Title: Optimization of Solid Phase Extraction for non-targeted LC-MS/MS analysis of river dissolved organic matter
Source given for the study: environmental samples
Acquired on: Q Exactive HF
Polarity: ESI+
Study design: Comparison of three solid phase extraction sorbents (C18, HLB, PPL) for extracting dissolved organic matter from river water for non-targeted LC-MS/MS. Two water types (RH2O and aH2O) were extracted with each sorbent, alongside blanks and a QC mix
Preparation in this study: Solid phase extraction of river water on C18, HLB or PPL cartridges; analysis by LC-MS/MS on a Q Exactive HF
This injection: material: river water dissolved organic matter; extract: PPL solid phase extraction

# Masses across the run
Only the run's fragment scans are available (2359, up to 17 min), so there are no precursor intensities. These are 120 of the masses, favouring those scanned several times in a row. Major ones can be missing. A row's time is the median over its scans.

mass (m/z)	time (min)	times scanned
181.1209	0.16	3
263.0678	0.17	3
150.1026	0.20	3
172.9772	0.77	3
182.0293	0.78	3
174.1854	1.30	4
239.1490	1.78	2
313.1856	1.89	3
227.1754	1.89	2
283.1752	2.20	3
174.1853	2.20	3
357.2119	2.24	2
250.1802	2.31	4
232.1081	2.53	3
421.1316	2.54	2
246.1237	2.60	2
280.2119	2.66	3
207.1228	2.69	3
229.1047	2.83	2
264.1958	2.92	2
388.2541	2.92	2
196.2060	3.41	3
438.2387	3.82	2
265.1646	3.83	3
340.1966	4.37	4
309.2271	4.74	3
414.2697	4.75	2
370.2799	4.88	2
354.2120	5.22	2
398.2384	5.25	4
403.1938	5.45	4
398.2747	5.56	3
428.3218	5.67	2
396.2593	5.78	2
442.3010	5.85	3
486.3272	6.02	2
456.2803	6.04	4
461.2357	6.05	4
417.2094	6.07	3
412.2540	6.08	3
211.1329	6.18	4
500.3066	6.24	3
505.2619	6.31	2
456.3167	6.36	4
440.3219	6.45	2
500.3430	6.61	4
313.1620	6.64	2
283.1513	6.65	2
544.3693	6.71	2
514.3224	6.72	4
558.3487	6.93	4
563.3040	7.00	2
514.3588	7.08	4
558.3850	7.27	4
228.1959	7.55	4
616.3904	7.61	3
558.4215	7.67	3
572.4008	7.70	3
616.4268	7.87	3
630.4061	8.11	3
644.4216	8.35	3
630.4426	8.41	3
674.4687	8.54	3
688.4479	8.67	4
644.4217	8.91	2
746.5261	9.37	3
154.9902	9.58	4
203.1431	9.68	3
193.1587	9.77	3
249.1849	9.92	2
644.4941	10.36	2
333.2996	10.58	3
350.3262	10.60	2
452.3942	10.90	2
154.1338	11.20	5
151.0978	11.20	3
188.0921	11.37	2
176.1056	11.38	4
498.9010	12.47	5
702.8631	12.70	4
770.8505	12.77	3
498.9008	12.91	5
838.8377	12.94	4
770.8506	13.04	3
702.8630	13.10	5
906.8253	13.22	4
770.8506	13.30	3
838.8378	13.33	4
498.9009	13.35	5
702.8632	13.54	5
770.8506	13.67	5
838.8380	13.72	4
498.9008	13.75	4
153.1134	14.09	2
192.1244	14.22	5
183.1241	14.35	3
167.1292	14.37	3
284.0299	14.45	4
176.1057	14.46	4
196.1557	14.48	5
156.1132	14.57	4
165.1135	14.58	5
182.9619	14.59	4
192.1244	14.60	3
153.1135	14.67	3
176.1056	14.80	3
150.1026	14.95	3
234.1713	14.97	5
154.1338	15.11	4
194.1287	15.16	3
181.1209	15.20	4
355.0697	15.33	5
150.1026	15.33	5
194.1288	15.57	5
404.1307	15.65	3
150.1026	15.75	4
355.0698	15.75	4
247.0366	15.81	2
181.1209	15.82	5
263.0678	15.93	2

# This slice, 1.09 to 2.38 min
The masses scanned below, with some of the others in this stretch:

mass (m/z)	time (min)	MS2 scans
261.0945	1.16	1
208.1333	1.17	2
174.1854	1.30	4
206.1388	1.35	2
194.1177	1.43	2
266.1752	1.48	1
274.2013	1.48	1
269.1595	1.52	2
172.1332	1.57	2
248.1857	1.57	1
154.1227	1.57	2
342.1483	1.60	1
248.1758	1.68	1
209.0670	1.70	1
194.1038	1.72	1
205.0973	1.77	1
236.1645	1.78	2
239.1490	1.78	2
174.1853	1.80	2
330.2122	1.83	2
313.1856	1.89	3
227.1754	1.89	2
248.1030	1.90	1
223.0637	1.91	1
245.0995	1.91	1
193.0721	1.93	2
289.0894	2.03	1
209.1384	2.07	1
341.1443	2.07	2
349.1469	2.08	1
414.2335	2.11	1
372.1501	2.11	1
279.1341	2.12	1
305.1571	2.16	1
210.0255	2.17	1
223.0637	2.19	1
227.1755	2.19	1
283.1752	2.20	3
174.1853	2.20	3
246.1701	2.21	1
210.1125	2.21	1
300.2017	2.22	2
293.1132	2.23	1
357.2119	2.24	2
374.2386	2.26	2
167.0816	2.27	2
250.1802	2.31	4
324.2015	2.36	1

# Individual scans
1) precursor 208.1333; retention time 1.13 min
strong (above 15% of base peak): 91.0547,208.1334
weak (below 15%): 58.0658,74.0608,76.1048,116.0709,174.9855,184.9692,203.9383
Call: Ion C12H18NO2+, likely [M]+ of C12H18NO2; structure open.
Chance of each structure for C12H18NO2 [M]+:
CC(=O)OC[N+](C)(C)Cc1ccccc1 (in silico) 18%
other 82%
Annotated peaks:
208.1334: C12H18NO2+ (precursor)
116.0709: C5H10NO2+ (loss of C7H8)
91.0547: C7H7+
58.0658: C3H8N+

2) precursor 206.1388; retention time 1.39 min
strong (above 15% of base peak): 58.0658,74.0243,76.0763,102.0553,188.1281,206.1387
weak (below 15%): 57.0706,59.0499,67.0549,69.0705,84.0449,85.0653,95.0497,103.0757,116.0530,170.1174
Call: Putatively Dexpanthenol (C9H19NO4, [M+H]+): CC(C)(CO)C(O)C(=O)NCCCO. Belongs to Lipids and lipid-like molecules > Fatty Acyls.
Annotated peaks:
206.1387: C9H20NO4+ (precursor)
188.1281: C9H18NO3+ (loss of H2O)
170.1174: C9H16NO2+ (loss of 2 H2O)
103.0757: C5H11O2+ (*C(O)C(C)(C)CO)
102.0553: C4H8NO2+ (*C(=O)NCCCO)
95.0497: C6H7O+
85.0653: C5H9O+
84.0449: C4H6NO+
76.0763: C3H10NO+
74.0243: C2H4NO2+
69.0705: C5H9+
67.0549: C5H7+
59.0499: C3H7O+
58.0658: C3H8N+
57.0706: C4H9+

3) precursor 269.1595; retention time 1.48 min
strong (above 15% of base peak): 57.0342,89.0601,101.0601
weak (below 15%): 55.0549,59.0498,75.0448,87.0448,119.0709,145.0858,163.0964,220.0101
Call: Ion C11H25O7+, likely [M+H]+ of C11H24O7; structure open.
Chance of each structure for C11H24O7 [M+H]+:
1,3-bis[2-(2-hydroxyethoxy)ethoxy]propan-2-ol, OCCOCCOCC(O)COCCOCCO 21%
2-[2-[2,3-bis(2-hydroxyethoxy)propoxy]ethoxy]ethanol, OCCOCCOCC(COCCO)OCCO 9%
2-[2-[1,3-bis(2-hydroxyethoxy)propan-2-yloxy]ethoxy]ethanol, OCCOCCOC(COCCO)COCCO 7%
OCCOCCOCC(CO)OCCOCCO (in silico) 3%
other 60%
Annotated peaks:
163.0964: C7H15O4+
145.0858: C7H13O3+
101.0601: C5H9O2+
89.0601: C4H9O2+
59.0498: C3H7O+
57.0342: C3H5O+

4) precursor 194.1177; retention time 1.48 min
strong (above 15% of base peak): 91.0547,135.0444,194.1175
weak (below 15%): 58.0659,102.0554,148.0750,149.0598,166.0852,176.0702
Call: Composition C11H16NO2+; not identified further.
Annotated peaks:
194.1175: C11H16NO2+ (precursor)
149.0598: C9H9O2+ (loss of C2H7N)
135.0444: C8H7O2+ (loss of C3H9N)
102.0554: C4H8NO2+ (loss of C7H8)
91.0547: C7H7+
58.0659: C3H8N+

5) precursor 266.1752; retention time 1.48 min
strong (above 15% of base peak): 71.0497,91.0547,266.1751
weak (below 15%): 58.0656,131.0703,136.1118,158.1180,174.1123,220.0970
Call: Composition C15H24NO3+; not identified further.
Annotated peaks:
266.1751: C15H24NO3+ (precursor)
174.1123: C8H16NO3+ (loss of C7H8)
136.1118: C9H14N+
131.0703: C6H11O3+
91.0547: C7H7+
71.0497: C4H7O+
58.0656: C3H8N+

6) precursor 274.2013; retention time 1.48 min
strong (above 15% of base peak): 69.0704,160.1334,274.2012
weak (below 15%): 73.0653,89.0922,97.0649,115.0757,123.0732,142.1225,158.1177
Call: Composition C14H28NO4+; not identified further.
Annotated peaks:
274.2012: C14H28NO4+ (precursor)
160.1334: C8H18NO2+
158.1177: C8H16NO2+
142.1225: C8H16NO+
115.0757: C6H11O2+
97.0649: C6H9O+
73.0653: C4H9O+
69.0704: C5H9+

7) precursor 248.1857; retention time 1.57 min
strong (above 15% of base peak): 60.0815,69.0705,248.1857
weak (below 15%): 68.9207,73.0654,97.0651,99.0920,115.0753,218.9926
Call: Composition C12H26NO4+; not identified further.
Chance of each structure for C12H26NO4 [M]+:
C[N+](C)(C)CCCCCC(=O)OCC(O)CO (in silico) 11%
other 89%
Annotated peaks:
248.1857: C12H26NO4+ (precursor)
115.0753: C6H11O2+
97.0651: C6H9O+
73.0654: C4H9O+
69.0705: C5H9+
60.0815: C3H10N+

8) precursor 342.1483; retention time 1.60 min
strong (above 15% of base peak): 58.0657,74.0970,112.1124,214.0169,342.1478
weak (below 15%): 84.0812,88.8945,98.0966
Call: Putatively Sulpiride (C15H23N3O4S, [M+H]+): CCN1CCCC1CNC(=O)c1cc(S(N)(=O)=O)ccc1OC. Class: Benzenoids / Benzene and substituted derivatives.
Annotated peaks:
342.1478: C15H24N3O4S+ (precursor)
214.0169: C8H8NO4S+ (*C(=O)c1cc(S(N)(=O)=O)ccc1OC)
112.1124: C7H14N+ (*CC1CCCN1CC)
98.0966: C6H12N+ (*C1CCCN1CC)
84.0812: C5H10N+
58.0657: C3H8N+

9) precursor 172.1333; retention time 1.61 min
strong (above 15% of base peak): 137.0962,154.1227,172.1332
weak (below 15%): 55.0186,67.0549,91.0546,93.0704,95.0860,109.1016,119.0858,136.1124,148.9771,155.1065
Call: gabapentin, C9H17NO2, [M+H]+, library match (level 2). SMILES NCC1(CC(=O)O)CCCCC1. (Organic acids and derivatives / Carboxylic acids and derivatives).
Annotated peaks:
172.1332: C9H18NO2+ (precursor)
155.1065: C9H15O2+ (loss of NH3)
154.1227: C9H16NO+ (loss of H2O)
137.0962: C9H13O+ (loss of H2O + NH3)
136.1124: C9H14N+ (loss of 2 H2O)
119.0858: C9H11+ (loss of 2 H2O + NH3)
109.1016: C8H13+ (loss of CH5NO2)
95.0860: C7H11+ (loss of C2H7NO2)
93.0704: C7H9+
91.0546: C7H7+
67.0549: C5H7+
55.0186: C3H3O+

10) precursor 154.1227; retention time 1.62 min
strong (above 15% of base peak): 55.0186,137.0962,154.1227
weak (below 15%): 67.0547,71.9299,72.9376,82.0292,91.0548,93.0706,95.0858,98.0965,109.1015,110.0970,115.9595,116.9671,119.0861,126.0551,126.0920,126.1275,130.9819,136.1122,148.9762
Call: Comes out with scan 9, and together they fit one molecule, C9H17NO2, as [M+H]+ there and [M+H-H2O]+ here. So this ion is probably C9H16NO+.
Annotated peaks:
154.1227: C9H16NO+ (precursor)
137.0962: C9H13O+ (loss of NH3)
136.1122: C9H14N+ (loss of H2O)
126.1275: C8H16N+ (loss of CO)
126.0920: C7H12NO+ (loss of C2H4)
119.0861: C9H11+ (loss of H2O + NH3)
110.0970: C7H12N+ (loss of C2H4O)
109.1015: C8H13+ (loss of CH3NO)
98.0965: C6H12N+ (loss of C3H4O)
95.0858: C7H11+ (loss of C2H5NO)
93.0706: C7H9+ (loss of C2H7NO)
91.0548: C7H7+
82.0292: C4H4NO+ (loss of C5H12)
67.0547: C5H7+ (loss of C4H9NO)
55.0186: C3H3O+ (loss of C6H13N)

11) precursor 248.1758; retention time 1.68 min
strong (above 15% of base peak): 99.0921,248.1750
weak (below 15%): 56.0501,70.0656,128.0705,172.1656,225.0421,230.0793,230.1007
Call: Ion C14H22N3O+, likely [M+H]+ of C14H21N3O; structure open.
Chance of each structure for C14H21N3O [M+H]+:
N-(2,6-dimethylphenyl)-2-piperazin-1-ylacetamide, Cc1cccc(C)c1NC(=O)CN1CCNCC1 49%
other 51%
Annotated peaks:
248.1750: C14H22N3O+ (precursor)
99.0921: C5H11N2+
70.0656: C4H8N+

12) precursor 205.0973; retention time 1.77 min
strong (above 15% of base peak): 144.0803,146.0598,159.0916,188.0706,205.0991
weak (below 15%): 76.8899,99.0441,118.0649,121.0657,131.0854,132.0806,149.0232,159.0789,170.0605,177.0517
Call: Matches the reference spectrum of Tryptophan. Formula C11H12N2O2, ion [M+H]+, structure NC(Cc1c[nH]c2ccccc12)C(=O)O. The spectrum does not separate it from O=C(O)CNCc1c[nH]c2ccccc12. Belongs to Organoheterocyclic compounds / Indoles and derivatives.
Annotated peaks:
205.0991: C11H13N2O2+ (precursor)
188.0706: C11H10NO2+ (loss of NH3)
170.0605: C11H8NO+ (loss of H2O + NH3)
159.0916: C10H11N2+ (loss of CH2O2)
146.0598: C9H8NO+ (loss of C2H5NO)
144.0803: C10H10N+ (loss of CH3NO2)
132.0806: C9H10N+ (loss of C2H3NO2)
118.0649: C8H8N+ (loss of C3H5NO2)

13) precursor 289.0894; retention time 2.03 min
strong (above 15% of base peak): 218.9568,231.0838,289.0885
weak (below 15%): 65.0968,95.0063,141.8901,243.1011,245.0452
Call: Best ion formula, uncertain: C10H18NaO8+. A better scan would help confirm this.

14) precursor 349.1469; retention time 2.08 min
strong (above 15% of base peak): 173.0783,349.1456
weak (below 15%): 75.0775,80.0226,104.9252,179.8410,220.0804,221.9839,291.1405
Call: Composition C13H26NaO9+; not identified further. This ion alone may not settle the call.

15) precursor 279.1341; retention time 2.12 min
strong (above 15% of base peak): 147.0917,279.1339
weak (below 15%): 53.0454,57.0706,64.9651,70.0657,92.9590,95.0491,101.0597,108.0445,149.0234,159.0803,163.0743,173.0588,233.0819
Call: Best ion formula, uncertain: C14H19N2O4+. Class: Nucleoside and nucleotide analogues.
Chance of each structure for C14H18N2O4 [M+H]+:
alpha-ribazole, Cc1cc2ncn(C3OC(CO)C(O)C3O)c2cc1C 36%
other 64%
Annotated peaks:
279.1339: C14H19N2O4+ (precursor)
149.0234: C8H5O3+
147.0917: C9H11N2+

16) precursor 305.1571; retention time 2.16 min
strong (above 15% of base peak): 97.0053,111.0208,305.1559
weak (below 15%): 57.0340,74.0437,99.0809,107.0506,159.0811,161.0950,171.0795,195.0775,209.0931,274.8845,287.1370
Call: Likely Hexaethylene glycol, OCCOCCOCCOCCOCCOCCO (C12H26O7, [M+Na]+). Class: Organooxygen compounds. This ion alone may not settle the call.
Annotated peaks:
305.1559: C12H26NaO7+ (precursor)
159.0811: C11H11O+
99.0809: C6H11O+
57.0340: C3H5O+

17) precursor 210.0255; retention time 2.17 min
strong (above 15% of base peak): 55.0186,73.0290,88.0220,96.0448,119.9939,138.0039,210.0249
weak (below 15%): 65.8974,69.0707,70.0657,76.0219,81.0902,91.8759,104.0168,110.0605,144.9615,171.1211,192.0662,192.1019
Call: Candidate ion formulas, none certain: C6H12NO3S2+, score 0.66. If right, neutral C6H11NO3S2, [M+H]+. Under C6H12NO3S2+: fragments: 138.0039 C3H8NOS2+, 119.9939 C3H6NS2+, 110.0605 C6H8NO+, 104.0168 C3H6NOS+, 96.0448 C5H6NO+, 88.0220 C3H6NS+, 76.0219 C2H6NS+, 73.0290 C3H5O2+, 70.0657 C4H8N+, 69.0707 C5H9+, 55.0186 C3H3O+. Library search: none.

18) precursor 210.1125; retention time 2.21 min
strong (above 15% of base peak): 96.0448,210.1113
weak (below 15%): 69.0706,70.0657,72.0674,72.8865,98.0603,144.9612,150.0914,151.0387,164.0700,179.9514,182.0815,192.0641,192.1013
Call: Precursor loses H2O to 192.1013, C2H6O to 164.0700, C3H9N to 151.0387, C2H4O2 to 150.0914. Candidate ion formulas, none certain: C11H16NO3+, score 0.85. If right, neutral C11H15NO3, [M+H]+. Under C11H16NO3+: assigned ions: 192.1013 C11H14NO2+, 182.0815 C9H12NO3+, 164.0700 C9H10NO2+, 151.0387 C8H7O3+, 150.0914 C9H12NO+, 98.0603 C5H8NO+, 96.0448 C5H6NO+, 70.0657 C4H8N+, 69.0706 C5H9+. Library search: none.

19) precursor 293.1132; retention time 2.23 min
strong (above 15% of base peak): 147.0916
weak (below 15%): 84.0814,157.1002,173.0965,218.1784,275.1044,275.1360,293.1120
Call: Best ion formula, uncertain: C14H17N2O5+.
Annotated peaks:
293.1120: C14H17N2O5+ (precursor)
147.0916: C9H11N2+

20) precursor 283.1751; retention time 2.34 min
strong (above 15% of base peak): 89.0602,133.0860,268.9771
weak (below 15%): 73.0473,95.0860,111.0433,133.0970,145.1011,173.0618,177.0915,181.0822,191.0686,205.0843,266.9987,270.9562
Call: Appears at about the same time as scan 16, and the two masses fit one molecule, C12H26O7, as [M+Na]+ there and [M+H]+ here. Likely Hexaethylene glycol, OCCOCCOCCOCCOCCOCCO (C12H26O7, [M+H]+). Class: Organooxygen compounds.
Chance of each structure for C12H26O7 [M+H]+:
Hexaethylene glycol, OCCOCCOCCOCCOCCOCCO 86%
other 14%
Annotated peaks:
133.0860: C6H13O3+ (*CCOCCOCCO)
89.0602: C4H9O2+ (*CCOCCO)

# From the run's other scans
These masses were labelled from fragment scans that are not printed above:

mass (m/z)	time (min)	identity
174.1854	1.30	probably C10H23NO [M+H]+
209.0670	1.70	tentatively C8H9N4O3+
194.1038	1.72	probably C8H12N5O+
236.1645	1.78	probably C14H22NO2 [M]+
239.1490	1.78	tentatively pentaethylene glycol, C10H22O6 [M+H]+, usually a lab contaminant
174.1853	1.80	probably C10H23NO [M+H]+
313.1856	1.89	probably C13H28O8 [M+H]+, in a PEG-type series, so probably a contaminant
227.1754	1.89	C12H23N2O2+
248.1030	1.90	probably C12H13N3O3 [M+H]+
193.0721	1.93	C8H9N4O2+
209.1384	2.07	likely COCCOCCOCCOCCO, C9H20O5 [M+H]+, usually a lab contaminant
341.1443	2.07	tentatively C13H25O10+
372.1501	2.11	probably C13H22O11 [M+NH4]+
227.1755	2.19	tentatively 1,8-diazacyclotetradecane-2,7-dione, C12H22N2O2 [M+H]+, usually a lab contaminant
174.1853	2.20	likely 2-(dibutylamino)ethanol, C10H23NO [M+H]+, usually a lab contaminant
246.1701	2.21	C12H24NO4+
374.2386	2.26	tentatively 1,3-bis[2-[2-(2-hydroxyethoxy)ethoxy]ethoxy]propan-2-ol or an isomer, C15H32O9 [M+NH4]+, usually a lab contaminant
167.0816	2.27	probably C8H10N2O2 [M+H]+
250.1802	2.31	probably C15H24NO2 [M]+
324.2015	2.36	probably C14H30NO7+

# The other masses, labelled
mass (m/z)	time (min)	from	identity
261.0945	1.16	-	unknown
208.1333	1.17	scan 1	probably C12H18NO2 [M]+
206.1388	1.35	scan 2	putatively Dexpanthenol, C9H19NO4 [M+H]+
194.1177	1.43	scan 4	C11H16NO2+
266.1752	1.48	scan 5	C15H24NO3+
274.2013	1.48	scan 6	C14H28NO4+
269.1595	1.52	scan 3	probably C11H24O7 [M+H]+, in a PEG-type series, so probably a contaminant
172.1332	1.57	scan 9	putatively gabapentin, C9H17NO2 [M+H]+
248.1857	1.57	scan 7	C12H26NO4+
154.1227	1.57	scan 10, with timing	probably [M+H-H2O]+ of the molecule that gives 172.1332 (putatively gabapentin)
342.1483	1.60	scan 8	putatively Sulpiride, C15H23N3O4S [M+H]+
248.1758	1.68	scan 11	probably C14H21N3O [M+H]+
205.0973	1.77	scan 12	putatively Tryptophan or an isomer, C11H12N2O2 [M+H]+
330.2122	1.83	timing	probably [M+NH4]+ of the molecule that gives 313.1856 (C13H28O8), in a PEG-type series, so probably a contaminant
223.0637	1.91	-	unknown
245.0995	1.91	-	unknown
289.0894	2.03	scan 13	tentatively C10H18NaO8+
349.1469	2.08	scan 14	probably C13H26NaO9+
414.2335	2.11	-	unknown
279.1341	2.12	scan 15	tentatively C14H19N2O4+
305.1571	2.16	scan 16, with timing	probably [M+Na]+ of the molecule that gives 283.1752 (likely Hexaethylene glycol), usually a lab contaminant
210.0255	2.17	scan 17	unknown
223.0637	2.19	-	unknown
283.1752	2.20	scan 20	likely Hexaethylene glycol, C12H26O7 [M+H]+, usually a lab contaminant
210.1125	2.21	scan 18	unknown
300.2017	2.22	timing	probably [M+NH4]+ of the molecule that gives 283.1752 (likely Hexaethylene glycol), usually a lab contaminant
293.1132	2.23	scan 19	tentatively C14H17N2O5+
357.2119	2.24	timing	probably [M+H]+ of the molecule that gives 374.2386 (C15H32O9), usually a lab contaminant

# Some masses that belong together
- At 1.57 min, 2 masses probably come from one molecule, putatively gabapentin (C9H17NO2): 172.1332 [M+H]+ and 154.1227 [M+H-H2O]+.
- At 1.89 min, 2 masses probably come from one molecule, C13H28O8, in a PEG-type series, so probably a contaminant: 313.1856 [M+H]+ and 330.2122 [M+NH4]+.
- At 2.20 min, 3 masses probably come from one molecule, likely Hexaethylene glycol (C12H26O7), usually a lab contaminant: 283.1752 [M+H]+, 305.1571 [M+Na]+ and 300.2017 [M+NH4]+.
- At 2.26 min, 2 masses probably come from one molecule, tentatively 1,3-bis[2-[2-(2-hydroxyethoxy)ethoxy]ethoxy]propan-2-ol or an isomer (C15H32O9), usually a lab contaminant: 374.2386 [M+NH4]+ and 357.2119 [M+H]+.